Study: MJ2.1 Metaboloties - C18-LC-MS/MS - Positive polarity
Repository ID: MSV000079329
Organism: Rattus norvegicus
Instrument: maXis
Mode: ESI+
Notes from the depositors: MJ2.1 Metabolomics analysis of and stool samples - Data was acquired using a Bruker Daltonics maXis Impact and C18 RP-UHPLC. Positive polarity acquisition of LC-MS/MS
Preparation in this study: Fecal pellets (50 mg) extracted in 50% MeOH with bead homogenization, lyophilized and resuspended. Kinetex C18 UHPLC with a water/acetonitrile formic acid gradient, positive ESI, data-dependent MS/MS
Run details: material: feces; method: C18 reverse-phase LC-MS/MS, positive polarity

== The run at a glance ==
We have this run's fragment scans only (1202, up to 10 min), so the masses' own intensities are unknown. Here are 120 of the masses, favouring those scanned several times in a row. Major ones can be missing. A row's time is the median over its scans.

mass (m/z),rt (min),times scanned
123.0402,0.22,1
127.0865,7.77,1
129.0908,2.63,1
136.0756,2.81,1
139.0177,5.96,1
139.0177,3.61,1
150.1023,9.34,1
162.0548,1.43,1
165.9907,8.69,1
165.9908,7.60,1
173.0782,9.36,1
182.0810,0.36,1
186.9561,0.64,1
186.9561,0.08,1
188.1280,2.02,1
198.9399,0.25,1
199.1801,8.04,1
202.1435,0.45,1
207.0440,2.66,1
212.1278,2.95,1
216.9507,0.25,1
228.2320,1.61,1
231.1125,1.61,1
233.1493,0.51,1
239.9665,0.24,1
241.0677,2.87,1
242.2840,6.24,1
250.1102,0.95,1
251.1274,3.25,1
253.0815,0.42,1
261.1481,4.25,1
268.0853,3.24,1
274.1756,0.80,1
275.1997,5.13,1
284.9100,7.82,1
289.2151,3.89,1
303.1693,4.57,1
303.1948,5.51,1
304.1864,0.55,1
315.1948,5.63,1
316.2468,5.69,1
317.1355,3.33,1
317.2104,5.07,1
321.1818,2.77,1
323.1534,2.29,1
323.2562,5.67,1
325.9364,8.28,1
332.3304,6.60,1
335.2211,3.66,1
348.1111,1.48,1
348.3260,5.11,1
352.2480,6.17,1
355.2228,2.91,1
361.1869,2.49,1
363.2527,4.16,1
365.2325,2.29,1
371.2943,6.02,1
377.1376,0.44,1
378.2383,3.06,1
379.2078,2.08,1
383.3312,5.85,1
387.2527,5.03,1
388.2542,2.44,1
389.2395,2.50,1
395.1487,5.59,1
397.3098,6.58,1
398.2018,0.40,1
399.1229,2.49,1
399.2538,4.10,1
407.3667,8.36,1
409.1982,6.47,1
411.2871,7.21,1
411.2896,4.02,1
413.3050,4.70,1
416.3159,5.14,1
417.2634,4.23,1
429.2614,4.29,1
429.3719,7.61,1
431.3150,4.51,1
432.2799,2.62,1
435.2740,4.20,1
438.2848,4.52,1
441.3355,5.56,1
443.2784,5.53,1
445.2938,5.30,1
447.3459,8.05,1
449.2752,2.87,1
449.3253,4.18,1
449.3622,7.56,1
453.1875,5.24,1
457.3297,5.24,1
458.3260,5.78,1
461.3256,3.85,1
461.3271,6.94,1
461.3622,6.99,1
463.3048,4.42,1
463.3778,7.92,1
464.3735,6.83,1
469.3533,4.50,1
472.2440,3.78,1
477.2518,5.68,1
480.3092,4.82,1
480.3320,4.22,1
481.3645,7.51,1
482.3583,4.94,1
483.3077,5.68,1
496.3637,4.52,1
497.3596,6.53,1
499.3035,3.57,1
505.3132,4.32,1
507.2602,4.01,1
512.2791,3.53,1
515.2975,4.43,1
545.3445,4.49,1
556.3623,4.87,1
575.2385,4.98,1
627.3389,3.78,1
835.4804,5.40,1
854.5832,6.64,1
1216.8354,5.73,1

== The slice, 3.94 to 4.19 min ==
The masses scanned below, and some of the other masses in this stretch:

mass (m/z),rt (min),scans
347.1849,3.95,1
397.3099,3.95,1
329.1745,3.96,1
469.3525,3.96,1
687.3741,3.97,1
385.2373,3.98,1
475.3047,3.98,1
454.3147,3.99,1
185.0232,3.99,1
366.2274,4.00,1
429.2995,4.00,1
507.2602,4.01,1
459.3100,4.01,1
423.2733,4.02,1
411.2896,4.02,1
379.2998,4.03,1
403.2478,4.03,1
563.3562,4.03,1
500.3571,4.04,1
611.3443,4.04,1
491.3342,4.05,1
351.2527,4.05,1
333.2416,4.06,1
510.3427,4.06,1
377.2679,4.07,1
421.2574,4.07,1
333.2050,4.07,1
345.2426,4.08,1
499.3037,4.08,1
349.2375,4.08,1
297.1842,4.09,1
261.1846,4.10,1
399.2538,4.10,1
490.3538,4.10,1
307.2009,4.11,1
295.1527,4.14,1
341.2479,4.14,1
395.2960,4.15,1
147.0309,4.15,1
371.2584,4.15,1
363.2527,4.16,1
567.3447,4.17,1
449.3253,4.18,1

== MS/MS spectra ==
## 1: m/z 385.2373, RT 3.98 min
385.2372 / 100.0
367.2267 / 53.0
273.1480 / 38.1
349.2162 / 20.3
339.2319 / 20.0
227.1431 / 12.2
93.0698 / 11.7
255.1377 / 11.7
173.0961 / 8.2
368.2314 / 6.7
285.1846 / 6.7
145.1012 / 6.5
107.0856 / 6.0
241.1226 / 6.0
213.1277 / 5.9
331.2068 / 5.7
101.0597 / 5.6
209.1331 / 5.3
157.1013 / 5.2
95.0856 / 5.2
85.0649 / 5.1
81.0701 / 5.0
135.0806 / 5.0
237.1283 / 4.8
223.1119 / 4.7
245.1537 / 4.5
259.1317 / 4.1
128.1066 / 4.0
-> The ion is C24H33O4+. Confidence 1.00. Likely class: Steroids and steroid derivatives.
Fragment ions: 81.0701: C6H9+; 85.0649: C5H9O+; 93.0698: C7H9+; 95.0856: C7H11+; 101.0597: C5H9O2+; 107.0856: C8H11+; 135.0806: C9H11O+; 145.1012: C11H13+; 157.1013: C12H13+; 173.0961: C12H13O+; 209.1331: C16H17+; 213.1277: C15H17O+; 223.1119: C16H15O+; 227.1431: C16H19O+; 237.1283: C17H17O+; 241.1226: C16H17O2+; 245.1537: C16H21O2+; 255.1377: C17H19O2+; 273.1480: C17H21O3+; 285.1846: C19H25O2+; 331.2068: C24H27O+ loss of 3 H2O; 339.2319: C23H31O2+ loss of CH2O2; 349.2162: C24H29O2+ loss of 2 H2O; 367.2267: C24H31O3+ loss of H2O; 385.2372: C24H33O4+ (precursor)

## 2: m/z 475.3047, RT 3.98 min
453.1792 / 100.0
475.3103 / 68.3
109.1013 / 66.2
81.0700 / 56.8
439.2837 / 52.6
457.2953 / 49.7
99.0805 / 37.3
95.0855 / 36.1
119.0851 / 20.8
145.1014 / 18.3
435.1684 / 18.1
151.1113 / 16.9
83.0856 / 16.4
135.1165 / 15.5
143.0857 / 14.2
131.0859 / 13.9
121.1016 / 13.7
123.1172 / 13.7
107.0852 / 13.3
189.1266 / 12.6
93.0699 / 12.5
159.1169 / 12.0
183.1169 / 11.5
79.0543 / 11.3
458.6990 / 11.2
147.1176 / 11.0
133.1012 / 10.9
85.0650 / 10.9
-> Tentative composition C28H43O6+. Confidence 0.57.
Fragment ions: 79.0543: C6H7+; 81.0700: C6H9+; 83.0856: C6H11+; 85.0650: C5H9O+; 93.0699: C7H9+; 95.0855: C7H11+; 99.0805: C6H11O+; 107.0852: C8H11+; 109.1013: C8H13+; 119.0851: C9H11+; 121.1016: C9H13+; 123.1172: C9H15+; 131.0859: C10H11+; 133.1012: C10H13+; 135.1165: C10H15+; 143.0857: C11H11+; 145.1014: C11H13+; 147.1176: C11H15+; 151.1113: C10H15O+; 159.1169: C12H15+; 183.1169: C14H15+; 189.1266: C13H17O+; 439.2837: C28H39O4+ loss of 2 H2O; 457.2953: C28H41O5+ loss of H2O; 475.3103: C28H43O6+ (precursor)

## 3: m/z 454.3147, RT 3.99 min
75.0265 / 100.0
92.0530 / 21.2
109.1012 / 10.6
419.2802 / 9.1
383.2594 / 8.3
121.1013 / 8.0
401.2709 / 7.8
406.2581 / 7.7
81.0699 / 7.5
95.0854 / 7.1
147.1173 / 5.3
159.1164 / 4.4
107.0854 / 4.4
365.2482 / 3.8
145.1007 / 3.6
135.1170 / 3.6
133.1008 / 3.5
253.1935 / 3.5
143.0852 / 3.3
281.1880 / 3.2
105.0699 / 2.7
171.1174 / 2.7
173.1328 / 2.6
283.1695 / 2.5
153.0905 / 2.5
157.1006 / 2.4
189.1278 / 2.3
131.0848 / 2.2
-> The ion is C25H44NO6+. A better scan would help confirm this. Much of the strong signal is not assigned to this ion.

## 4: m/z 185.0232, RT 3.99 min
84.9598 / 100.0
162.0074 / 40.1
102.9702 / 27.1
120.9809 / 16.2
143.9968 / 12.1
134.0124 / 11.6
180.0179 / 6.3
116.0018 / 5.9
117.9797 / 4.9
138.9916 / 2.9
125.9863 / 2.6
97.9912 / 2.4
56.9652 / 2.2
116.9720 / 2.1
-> Likely calcium adduct ion: CaC5H9N2O3+. Confidence 0.93.

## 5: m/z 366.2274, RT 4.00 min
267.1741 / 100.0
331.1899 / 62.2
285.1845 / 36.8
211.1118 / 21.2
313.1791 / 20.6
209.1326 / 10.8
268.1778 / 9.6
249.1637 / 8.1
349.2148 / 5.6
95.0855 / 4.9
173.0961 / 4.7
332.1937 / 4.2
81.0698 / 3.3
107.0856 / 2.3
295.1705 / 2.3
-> Ion C20H32NO5+, likely [M+NH4]+ of C20H28O5; structure open. Confidence 0.93. Likely class: Prenol lipids.
Fragment ions: 95.0855: C7H11+; 173.0961: C12H13O+; 249.1637: C19H21+; 267.1741: C19H23O+; 285.1845: C19H25O2+; 313.1791: C20H25O3+ loss of 2 H2O + NH3; 331.1899: C20H27O4+ loss of H2O + NH3

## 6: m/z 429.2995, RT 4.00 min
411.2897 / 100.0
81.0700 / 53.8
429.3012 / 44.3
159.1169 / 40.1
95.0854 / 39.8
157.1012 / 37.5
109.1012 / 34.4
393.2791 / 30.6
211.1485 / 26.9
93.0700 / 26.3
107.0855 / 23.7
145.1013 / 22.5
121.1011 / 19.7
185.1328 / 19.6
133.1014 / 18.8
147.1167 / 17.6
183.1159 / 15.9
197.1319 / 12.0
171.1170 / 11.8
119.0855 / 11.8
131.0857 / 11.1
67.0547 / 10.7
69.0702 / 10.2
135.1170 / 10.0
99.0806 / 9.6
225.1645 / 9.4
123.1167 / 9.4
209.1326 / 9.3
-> Level 3: related to the [M+H-H2O]+ ion of Gitoxigenin, CC12CCC(O)CC1CCC1C2CCC2(C)C(C3=CC(=O)OC3)C(O)CC12O, with +C4H8 (+56.0626 Da). That gives C27H41O4+. The link is tentative.
Fragment ions: 67.0547: C5H7+; 81.0700: C6H9+; 93.0700: C7H9+; 95.0854: C7H11+; 107.0855: C8H11+; 109.1012: C8H13+; 119.0855: C9H11+; 121.1011: C9H13+; 123.1167: C9H15+; 131.0857: C10H11+; 133.1014: C10H13+; 135.1170: C10H15+; 145.1013: C11H13+; 147.1167: C11H15+; 157.1012: C12H13+; 159.1169: C12H15+; 171.1170: C13H15+; 183.1159: C14H15+; 185.1328: C14H17+; 197.1319: C15H17+; 209.1326: C16H17+; 211.1485: C16H19+; 225.1645: C17H21+; 393.2791: C27H37O2+ loss of 2 H2O; 411.2897: C27H39O3+ loss of H2O; 429.3012: C27H41O4+ (precursor)

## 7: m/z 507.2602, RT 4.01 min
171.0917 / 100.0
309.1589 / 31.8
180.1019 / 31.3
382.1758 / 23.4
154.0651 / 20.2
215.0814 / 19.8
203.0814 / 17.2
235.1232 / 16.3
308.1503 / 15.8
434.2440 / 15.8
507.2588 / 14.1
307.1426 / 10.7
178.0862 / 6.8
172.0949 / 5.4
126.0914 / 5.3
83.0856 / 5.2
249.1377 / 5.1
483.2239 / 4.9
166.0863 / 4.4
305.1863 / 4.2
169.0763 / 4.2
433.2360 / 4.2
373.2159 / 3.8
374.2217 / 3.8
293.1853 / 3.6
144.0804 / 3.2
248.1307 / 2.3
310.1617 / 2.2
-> Tentative composition C28H35N4O5+. Confidence 0.54.
Fragment ions: 83.0856: C6H11+; 126.0914: C7H12NO+; 154.0651: C11H8N+; 166.0863: C9H12NO2+; 169.0763: C11H9N2+; 171.0917: C11H11N2+; 178.0862: C10H12NO2+; 180.1019: C10H14NO2+; 203.0814: C11H11N2O2+; 215.0814: C12H11N2O2+; 235.1232: C16H15N2+; 249.1377: C17H17N2+; 305.1863: C17H25N2O3+; 308.1503: C16H22NO5+; 309.1589: C19H21N2O2+; 382.1758: C21H24N3O4+; 434.2440: C26H32N3O3+ loss of C2H3NO2; 507.2588: C28H35N4O5+ (precursor)

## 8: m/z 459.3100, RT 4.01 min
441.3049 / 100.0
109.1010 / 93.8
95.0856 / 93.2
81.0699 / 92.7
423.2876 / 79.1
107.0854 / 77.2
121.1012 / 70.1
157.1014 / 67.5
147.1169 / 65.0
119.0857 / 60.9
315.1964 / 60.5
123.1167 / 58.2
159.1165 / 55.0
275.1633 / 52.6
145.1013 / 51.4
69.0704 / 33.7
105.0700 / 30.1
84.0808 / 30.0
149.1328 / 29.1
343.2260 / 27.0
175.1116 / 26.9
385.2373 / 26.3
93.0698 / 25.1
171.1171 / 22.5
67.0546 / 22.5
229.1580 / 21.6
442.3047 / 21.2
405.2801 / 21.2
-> Small ions: 171.1171 C13H15+, 159.1165 C12H15+, 157.1014 C12H13+, 149.1328 C11H17+, 147.1169 C11H15+, 145.1013 C11H13+, 123.1167 C9H15+, 121.1012 C9H13+, 119.0857 C9H11+, 109.1010 C8H13+, 107.0854 C8H11+, 105.0700 C8H9+, 95.0856 C7H11+, 93.0698 C7H9+, 84.0808 C5H10N+, 81.0699 C6H9+, 69.0704 C5H9+, 67.0546 C5H7+. Often a marker: 84.0808 (lysine or pipecolate immonium); isomers are possible. No confident formula. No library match.

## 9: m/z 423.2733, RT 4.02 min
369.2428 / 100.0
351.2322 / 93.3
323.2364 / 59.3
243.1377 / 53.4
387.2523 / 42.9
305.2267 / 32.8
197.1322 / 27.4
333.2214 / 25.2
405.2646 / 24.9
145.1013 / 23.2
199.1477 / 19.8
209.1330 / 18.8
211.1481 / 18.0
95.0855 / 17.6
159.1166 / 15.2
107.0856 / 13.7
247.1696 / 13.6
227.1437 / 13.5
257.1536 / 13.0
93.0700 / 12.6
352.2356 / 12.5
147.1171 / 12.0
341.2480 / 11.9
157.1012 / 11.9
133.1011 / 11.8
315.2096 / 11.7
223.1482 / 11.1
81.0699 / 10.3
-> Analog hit: 3a-7,12-diketo-cholanic-acid | CC(CCC(=O)O)C1CCC2C3C(=O)CC4CC(O)CCC4(C)C3CC(=O)C12C | [M+H]+ | delta +18.0106 | +H2O. That gives C24H39O6+. Most simply water added: a hydrated form, or a less dehydrated ion of the same compound, position undetermined. The scaffold is a hypothesis.
Fragment ions: 93.0700: C7H9+; 95.0855: C7H11+; 107.0856: C8H11+; 133.1011: C10H13+; 145.1013: C11H13+; 147.1171: C11H15+; 157.1012: C12H13+; 159.1166: C12H15+; 197.1322: C15H17+; 199.1477: C15H19+; 209.1330: C16H17+; 211.1481: C16H19+; 223.1482: C17H19+; 227.1437: C16H19O+; 247.1696: C16H23O2+; 305.2267: C23H29+; 323.2364: C23H31O+; 333.2214: C24H29O+; 341.2480: C23H33O2+; 351.2322: C24H31O2+; 369.2428: C24H33O3+ loss of 3 H2O; 387.2523: C24H35O4+ loss of 2 H2O; 405.2646: C24H37O5+ loss of H2O

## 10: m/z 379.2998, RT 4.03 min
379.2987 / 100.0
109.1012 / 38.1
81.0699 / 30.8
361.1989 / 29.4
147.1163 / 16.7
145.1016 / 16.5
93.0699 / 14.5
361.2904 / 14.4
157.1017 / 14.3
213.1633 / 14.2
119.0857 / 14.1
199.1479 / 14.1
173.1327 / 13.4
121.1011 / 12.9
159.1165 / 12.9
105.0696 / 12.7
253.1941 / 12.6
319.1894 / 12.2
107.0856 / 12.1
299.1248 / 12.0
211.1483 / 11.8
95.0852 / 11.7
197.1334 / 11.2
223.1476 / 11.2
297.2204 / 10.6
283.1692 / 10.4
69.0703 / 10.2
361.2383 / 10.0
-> The ion is C27H39O+. Confidence 0.94. Likely class: Steroids and steroid derivatives. A better scan would help confirm this.
Fragment ions: 69.0703: C5H9+; 81.0699: C6H9+; 93.0699: C7H9+; 95.0852: C7H11+; 105.0696: C8H9+; 107.0856: C8H11+; 109.1012: C8H13+; 119.0857: C9H11+; 121.1011: C9H13+; 145.1016: C11H13+; 147.1163: C11H15+; 157.1017: C12H13+; 159.1165: C12H15+; 173.1327: C13H17+; 197.1334: C15H17+; 199.1479: C15H19+; 211.1483: C16H19+; 213.1633: C16H21+; 223.1476: C17H19+; 297.2204: C21H29O+ loss of C6H10; 379.2987: C27H39O+ (precursor)

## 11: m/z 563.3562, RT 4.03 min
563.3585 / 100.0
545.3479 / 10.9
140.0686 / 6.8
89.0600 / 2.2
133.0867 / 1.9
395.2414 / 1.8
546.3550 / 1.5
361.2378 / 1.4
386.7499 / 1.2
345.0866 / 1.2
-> Tentative composition C30H52NaO8+. A better scan would help confirm this.

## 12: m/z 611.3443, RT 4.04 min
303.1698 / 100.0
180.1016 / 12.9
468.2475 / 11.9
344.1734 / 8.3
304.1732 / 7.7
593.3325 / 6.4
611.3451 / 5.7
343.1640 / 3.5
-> Ion C33H47N4O7+, likely [M+H]+ of C33H46N4O7; structure open. Confidence 0.86. Likely class: Tetrapyrroles and derivatives.
Fragment ions: 180.1016: C10H14NO2+; 303.1698: C17H23N2O3+; 468.2475: C26H34N3O5+; 593.3325: C33H45N4O6+ loss of H2O; 611.3451: C33H47N4O7+ (precursor)

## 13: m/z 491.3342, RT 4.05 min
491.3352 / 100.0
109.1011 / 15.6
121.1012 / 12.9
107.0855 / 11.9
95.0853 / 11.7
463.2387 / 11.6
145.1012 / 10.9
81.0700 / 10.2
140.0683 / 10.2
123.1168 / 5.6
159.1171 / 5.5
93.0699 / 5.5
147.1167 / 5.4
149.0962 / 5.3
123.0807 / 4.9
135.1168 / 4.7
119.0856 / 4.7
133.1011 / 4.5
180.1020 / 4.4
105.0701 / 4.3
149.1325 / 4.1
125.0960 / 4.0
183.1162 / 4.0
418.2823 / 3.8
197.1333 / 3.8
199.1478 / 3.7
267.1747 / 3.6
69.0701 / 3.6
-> Tentative composition C27H48NaO6+. Confidence 0.50.
Fragment ions: 69.0701: C5H9+; 81.0700: C6H9+; 93.0699: C7H9+; 95.0853: C7H11+; 105.0701: C8H9+; 107.0855: C8H11+; 109.1011: C8H13+; 119.0856: C9H11+; 121.1012: C9H13+; 123.0807: C8H11O+; 123.1168: C9H15+; 125.0960: C8H13O+; 133.1011: C10H13+; 135.1168: C10H15+; 145.1012: C11H13+; 147.1167: C11H15+; 149.0962: C10H13O+; 149.1325: C11H17+; 159.1171: C12H15+; 183.1162: C14H15+; 197.1333: C15H17+; 199.1478: C15H19+; 267.1747: C19H23O+; 491.3352: C27H48NaO6+ (precursor)

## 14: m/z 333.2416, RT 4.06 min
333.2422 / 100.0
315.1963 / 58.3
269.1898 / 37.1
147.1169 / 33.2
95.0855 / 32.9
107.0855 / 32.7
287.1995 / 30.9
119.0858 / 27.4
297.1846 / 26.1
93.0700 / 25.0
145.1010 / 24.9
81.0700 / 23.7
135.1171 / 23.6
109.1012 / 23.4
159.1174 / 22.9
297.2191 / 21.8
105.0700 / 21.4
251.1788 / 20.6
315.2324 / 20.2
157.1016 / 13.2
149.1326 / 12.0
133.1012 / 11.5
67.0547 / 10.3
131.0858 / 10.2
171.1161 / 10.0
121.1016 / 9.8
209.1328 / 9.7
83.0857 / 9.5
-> The ion is C21H33O3+. Confidence 1.00. Likely class: Steroids and steroid derivatives.
Fragment ions: 67.0547: C5H7+; 81.0700: C6H9+; 83.0857: C6H11+; 93.0700: C7H9+; 95.0855: C7H11+; 105.0700: C8H9+; 107.0855: C8H11+; 109.1012: C8H13+; 119.0858: C9H11+; 121.1016: C9H13+; 131.0858: C10H11+; 133.1012: C10H13+; 135.1171: C10H15+; 145.1010: C11H13+; 147.1169: C11H15+; 149.1326: C11H17+; 157.1016: C12H13+; 159.1174: C12H15+; 171.1161: C13H15+; 251.1788: C19H23+; 269.1898: C19H25O+; 287.1995: C19H27O2+ loss of C2H6O; 315.2324: C21H31O2+ loss of H2O; 333.2422: C21H33O3+ (precursor)

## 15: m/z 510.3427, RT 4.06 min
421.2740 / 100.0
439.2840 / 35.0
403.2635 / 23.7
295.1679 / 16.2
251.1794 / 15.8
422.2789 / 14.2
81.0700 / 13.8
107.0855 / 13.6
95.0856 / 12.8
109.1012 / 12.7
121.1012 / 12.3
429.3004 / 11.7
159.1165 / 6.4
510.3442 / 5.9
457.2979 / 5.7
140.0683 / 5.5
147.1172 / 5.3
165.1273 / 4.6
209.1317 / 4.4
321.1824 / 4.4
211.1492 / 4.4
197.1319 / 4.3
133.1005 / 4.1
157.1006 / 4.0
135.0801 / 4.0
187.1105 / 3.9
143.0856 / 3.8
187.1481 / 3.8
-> Ion C28H48NO7+, likely [M+NH4]+ of C28H44O7; structure open. Confidence 0.77.
Fragment ions: 81.0700: C6H9+; 95.0856: C7H11+; 107.0855: C8H11+; 109.1012: C8H13+; 121.1012: C9H13+; 133.1005: C10H13+; 147.1172: C11H15+; 157.1006: C12H13+; 159.1165: C12H15+; 165.1273: C11H17O+; 197.1319: C15H17+; 209.1317: C16H17+; 251.1794: C19H23+; 421.2740: C28H37O3+; 429.3004: C27H41O4+; 439.2840: C28H39O4+; 510.3442: C28H48NO7+ (precursor)

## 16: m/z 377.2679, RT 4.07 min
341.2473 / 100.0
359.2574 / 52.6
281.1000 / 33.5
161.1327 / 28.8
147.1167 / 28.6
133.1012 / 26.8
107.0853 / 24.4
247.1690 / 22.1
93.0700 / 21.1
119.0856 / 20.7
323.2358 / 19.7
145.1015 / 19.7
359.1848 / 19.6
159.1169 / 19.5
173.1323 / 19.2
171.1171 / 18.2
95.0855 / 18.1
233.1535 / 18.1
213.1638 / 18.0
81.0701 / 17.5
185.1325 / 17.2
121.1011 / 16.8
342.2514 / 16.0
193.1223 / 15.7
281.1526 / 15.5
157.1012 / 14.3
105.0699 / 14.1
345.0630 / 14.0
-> [M+H-H2O]+ of C23H38O5; best candidate, uncertain: Norcholic acid, CC(CC(=O)O)C1CCC2C3C(O)CC4CC(O)CCC4(C)C3CC(O)C12C. Confidence 0.56. Likely class: Steroids and steroid derivatives.
Fragment ions: 81.0701: C6H9+; 93.0700: C7H9+; 95.0855: C7H11+; 105.0699: C8H9+; 107.0853: C8H11+; 119.0856: C9H11+; 121.1011: C9H13+; 133.1012: C10H13+; 145.1015: C11H13+; 147.1167: C11H15+; 157.1012: C12H13+; 159.1169: C12H15+; 161.1327: C12H17+; 171.1171: C13H15+; 173.1323: C13H17+; 185.1325: C14H17+; 193.1223: C12H17O2+; 213.1638: C16H21+; 233.1535: C15H21O2+; 247.1690: C16H23O2+; 323.2358: C23H31O+ loss of 3 H2O; 341.2473: C23H33O2+ loss of 2 H2O; 359.2574: C23H35O3+ loss of H2O
Possible structures (probability): Norcholic acid, CC(CC(=O)O)C1CCC2C3C(O)CC4CC(O)CCC4(C)C3CC(O)C12C as [M+H-H2O]+ (56%); Noravicholic acid, CC(CC(=O)O)C1C(O)CC2C3C(O)CC4CC(O)CCC4(C)C3CCC21C as [M+H-H2O]+ (6%); CC(CC(=O)O)C1CCC2C3C=CC4CC(O)CCC4(C)C3CC(O)C12C as [M+H]+ (5%); Norhyocholic acid, CC(CC(=O)O)C1CCC2C3C(O)C(O)C4CC(O)CCC4(C)C3CCC12C as [M+H-H2O]+ (3%); none of these (30%)

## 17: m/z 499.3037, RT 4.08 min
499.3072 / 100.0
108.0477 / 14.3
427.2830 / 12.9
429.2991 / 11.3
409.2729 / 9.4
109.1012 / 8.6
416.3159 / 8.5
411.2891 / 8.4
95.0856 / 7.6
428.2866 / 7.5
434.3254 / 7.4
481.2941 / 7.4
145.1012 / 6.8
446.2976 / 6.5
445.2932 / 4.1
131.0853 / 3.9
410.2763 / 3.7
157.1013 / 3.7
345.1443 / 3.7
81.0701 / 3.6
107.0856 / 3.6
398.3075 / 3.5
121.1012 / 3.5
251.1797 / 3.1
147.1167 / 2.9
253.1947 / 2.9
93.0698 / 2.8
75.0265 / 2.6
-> Precursor loses H2O to 481.2941. Small ions: 157.1013 C12H13+, 147.1167 C11H15+, 145.1012 C11H13+, 131.0853 C10H11+, 121.1012 C9H13+, 109.1012 C8H13+, 107.0856 C8H11+, 95.0856 C7H11+, 93.0698 C7H9+, 81.0701 C6H9+. No confident formula. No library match.

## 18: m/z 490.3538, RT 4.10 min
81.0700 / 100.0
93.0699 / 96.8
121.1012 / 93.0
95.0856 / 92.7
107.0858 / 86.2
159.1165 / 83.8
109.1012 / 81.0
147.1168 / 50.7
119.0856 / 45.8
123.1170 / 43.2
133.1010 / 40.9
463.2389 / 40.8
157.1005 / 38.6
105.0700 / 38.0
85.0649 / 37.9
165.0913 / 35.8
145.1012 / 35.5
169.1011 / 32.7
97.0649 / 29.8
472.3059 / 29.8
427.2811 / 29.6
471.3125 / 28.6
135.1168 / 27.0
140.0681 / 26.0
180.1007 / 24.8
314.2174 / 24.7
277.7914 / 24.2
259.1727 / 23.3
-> Small ions: 169.1011 C13H13+, 165.0913 C10H13O2+, 159.1165 C12H15+, 147.1168 C11H15+, 145.1012 C11H13+, 135.1168 C10H15+, 133.1010 C10H13+, 123.1170 C9H15+, 121.1012 C9H13+, 119.0856 C9H11+, 109.1012 C8H13+, 107.0858 C8H11+, 105.0700 C8H9+, 97.0649 C6H9O+, 95.0856 C7H11+, 93.0699 C7H9+, 85.0649 C5H9O+, 81.0700 C6H9+. Ranked ion formulas (unconfirmed): C29H48NO5+ 0.35. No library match.

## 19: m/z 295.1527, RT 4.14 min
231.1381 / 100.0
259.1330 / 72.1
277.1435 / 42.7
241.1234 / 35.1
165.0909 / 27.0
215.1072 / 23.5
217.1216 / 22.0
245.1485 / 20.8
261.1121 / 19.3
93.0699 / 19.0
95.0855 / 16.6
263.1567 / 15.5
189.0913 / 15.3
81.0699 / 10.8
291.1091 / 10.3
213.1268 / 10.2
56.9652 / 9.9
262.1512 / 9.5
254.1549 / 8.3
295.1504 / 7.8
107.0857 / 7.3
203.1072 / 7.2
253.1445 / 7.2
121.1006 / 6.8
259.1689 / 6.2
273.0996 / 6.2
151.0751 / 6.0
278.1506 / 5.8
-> Ion C16H23O5+, likely [M+H]+ of C16H22O5; structure open. Confidence 0.75.
Fragment ions: 81.0699: C6H9+; 93.0699: C7H9+; 95.0855: C7H11+; 107.0857: C8H11+; 121.1006: C9H13+; 151.0751: C9H11O2+; 165.0909: C10H13O2+; 189.0913: C12H13O2+; 203.1072: C13H15O2+ loss of C3H8O3; 213.1268: C15H17O+; 215.1072: C14H15O2+; 217.1216: C14H17O2+ loss of C2H6O3; 231.1381: C15H19O2+ loss of CH2O2 + H2O; 259.1330: C16H19O3+ loss of 2 H2O; 261.1121: C15H17O4+; 277.1435: C16H21O4+ loss of H2O
Possible structures for C16H22O5 [M+H]+ (probability): Tocopheronic acid, CC1=C(C)C(=O)C(CCC(C)(O)CCC(=O)O)=C(C)C1=O (48%); none of these (52%)

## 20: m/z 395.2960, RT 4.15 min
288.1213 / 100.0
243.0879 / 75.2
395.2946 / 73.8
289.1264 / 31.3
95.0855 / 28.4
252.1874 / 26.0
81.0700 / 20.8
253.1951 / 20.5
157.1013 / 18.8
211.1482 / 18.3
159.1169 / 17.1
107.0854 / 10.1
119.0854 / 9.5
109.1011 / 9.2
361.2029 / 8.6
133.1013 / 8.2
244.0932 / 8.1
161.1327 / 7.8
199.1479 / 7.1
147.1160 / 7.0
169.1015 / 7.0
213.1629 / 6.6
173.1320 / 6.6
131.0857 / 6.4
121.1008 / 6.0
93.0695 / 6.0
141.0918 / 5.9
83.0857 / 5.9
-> Ion C27H39O2+, likely [M+H-2H2O]+ of C27H42O4; structure open.

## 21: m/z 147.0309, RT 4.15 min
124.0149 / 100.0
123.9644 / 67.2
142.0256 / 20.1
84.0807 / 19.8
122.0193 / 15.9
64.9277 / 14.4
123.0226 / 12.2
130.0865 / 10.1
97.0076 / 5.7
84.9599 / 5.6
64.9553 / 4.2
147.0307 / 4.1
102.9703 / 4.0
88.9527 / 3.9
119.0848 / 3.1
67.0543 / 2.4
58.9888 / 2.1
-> No confident formula. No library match.

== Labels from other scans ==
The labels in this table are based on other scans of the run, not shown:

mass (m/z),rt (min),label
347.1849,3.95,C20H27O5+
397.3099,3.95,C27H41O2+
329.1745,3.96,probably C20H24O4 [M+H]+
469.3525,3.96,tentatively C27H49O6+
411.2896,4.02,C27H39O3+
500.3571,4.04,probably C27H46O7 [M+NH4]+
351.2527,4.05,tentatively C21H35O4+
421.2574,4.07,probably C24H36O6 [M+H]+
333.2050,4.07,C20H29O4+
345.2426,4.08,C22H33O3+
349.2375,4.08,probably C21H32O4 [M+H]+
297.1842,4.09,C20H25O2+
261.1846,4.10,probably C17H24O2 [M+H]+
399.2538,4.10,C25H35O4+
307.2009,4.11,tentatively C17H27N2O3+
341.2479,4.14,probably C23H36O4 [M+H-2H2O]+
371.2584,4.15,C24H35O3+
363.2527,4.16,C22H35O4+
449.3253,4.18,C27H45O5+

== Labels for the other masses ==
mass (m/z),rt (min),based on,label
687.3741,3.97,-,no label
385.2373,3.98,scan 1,C24H33O4+
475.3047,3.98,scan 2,tentatively C28H43O6+
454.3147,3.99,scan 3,probably C25H44NO6+ (the spectrum may be mixed)
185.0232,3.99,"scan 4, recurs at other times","probably a calcium adduct ion (perhaps background, or a peak's tail)"
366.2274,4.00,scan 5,probably C20H28O5 [M+NH4]+
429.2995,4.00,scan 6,C27H41O4+
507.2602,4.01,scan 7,tentatively C28H35N4O5+
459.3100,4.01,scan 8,no label
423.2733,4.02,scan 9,C24H39O6+
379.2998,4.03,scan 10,probably C27H39O+
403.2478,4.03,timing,probably [M+H-H2O]+ of the molecule that gives 421.2574 (C24H36O6)
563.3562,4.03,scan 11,tentatively C30H52NaO8+
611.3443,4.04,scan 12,probably C33H46N4O7 [M+H]+
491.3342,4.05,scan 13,tentatively C27H48NaO6+
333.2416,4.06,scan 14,C21H33O3+
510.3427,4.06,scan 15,probably C28H44O7 [M+NH4]+
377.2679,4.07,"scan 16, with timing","tentatively Norcholic acid, C23H38O5 [M+H-H2O]+, though it may just be [M+H]+ of the molecule that gives 341.2479 (C23H36O4)"
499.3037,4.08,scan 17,no label
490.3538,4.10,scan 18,no label
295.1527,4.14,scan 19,probably C16H22O5 [M+H]+
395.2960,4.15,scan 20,probably C27H42O4 [M+H-2H2O]+
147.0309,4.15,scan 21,no label
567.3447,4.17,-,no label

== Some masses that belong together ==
- At 4.07 min, 2 masses probably come from one molecule, C24H36O6: 421.2574 [M+H]+ and 403.2478 [M+H-H2O]+.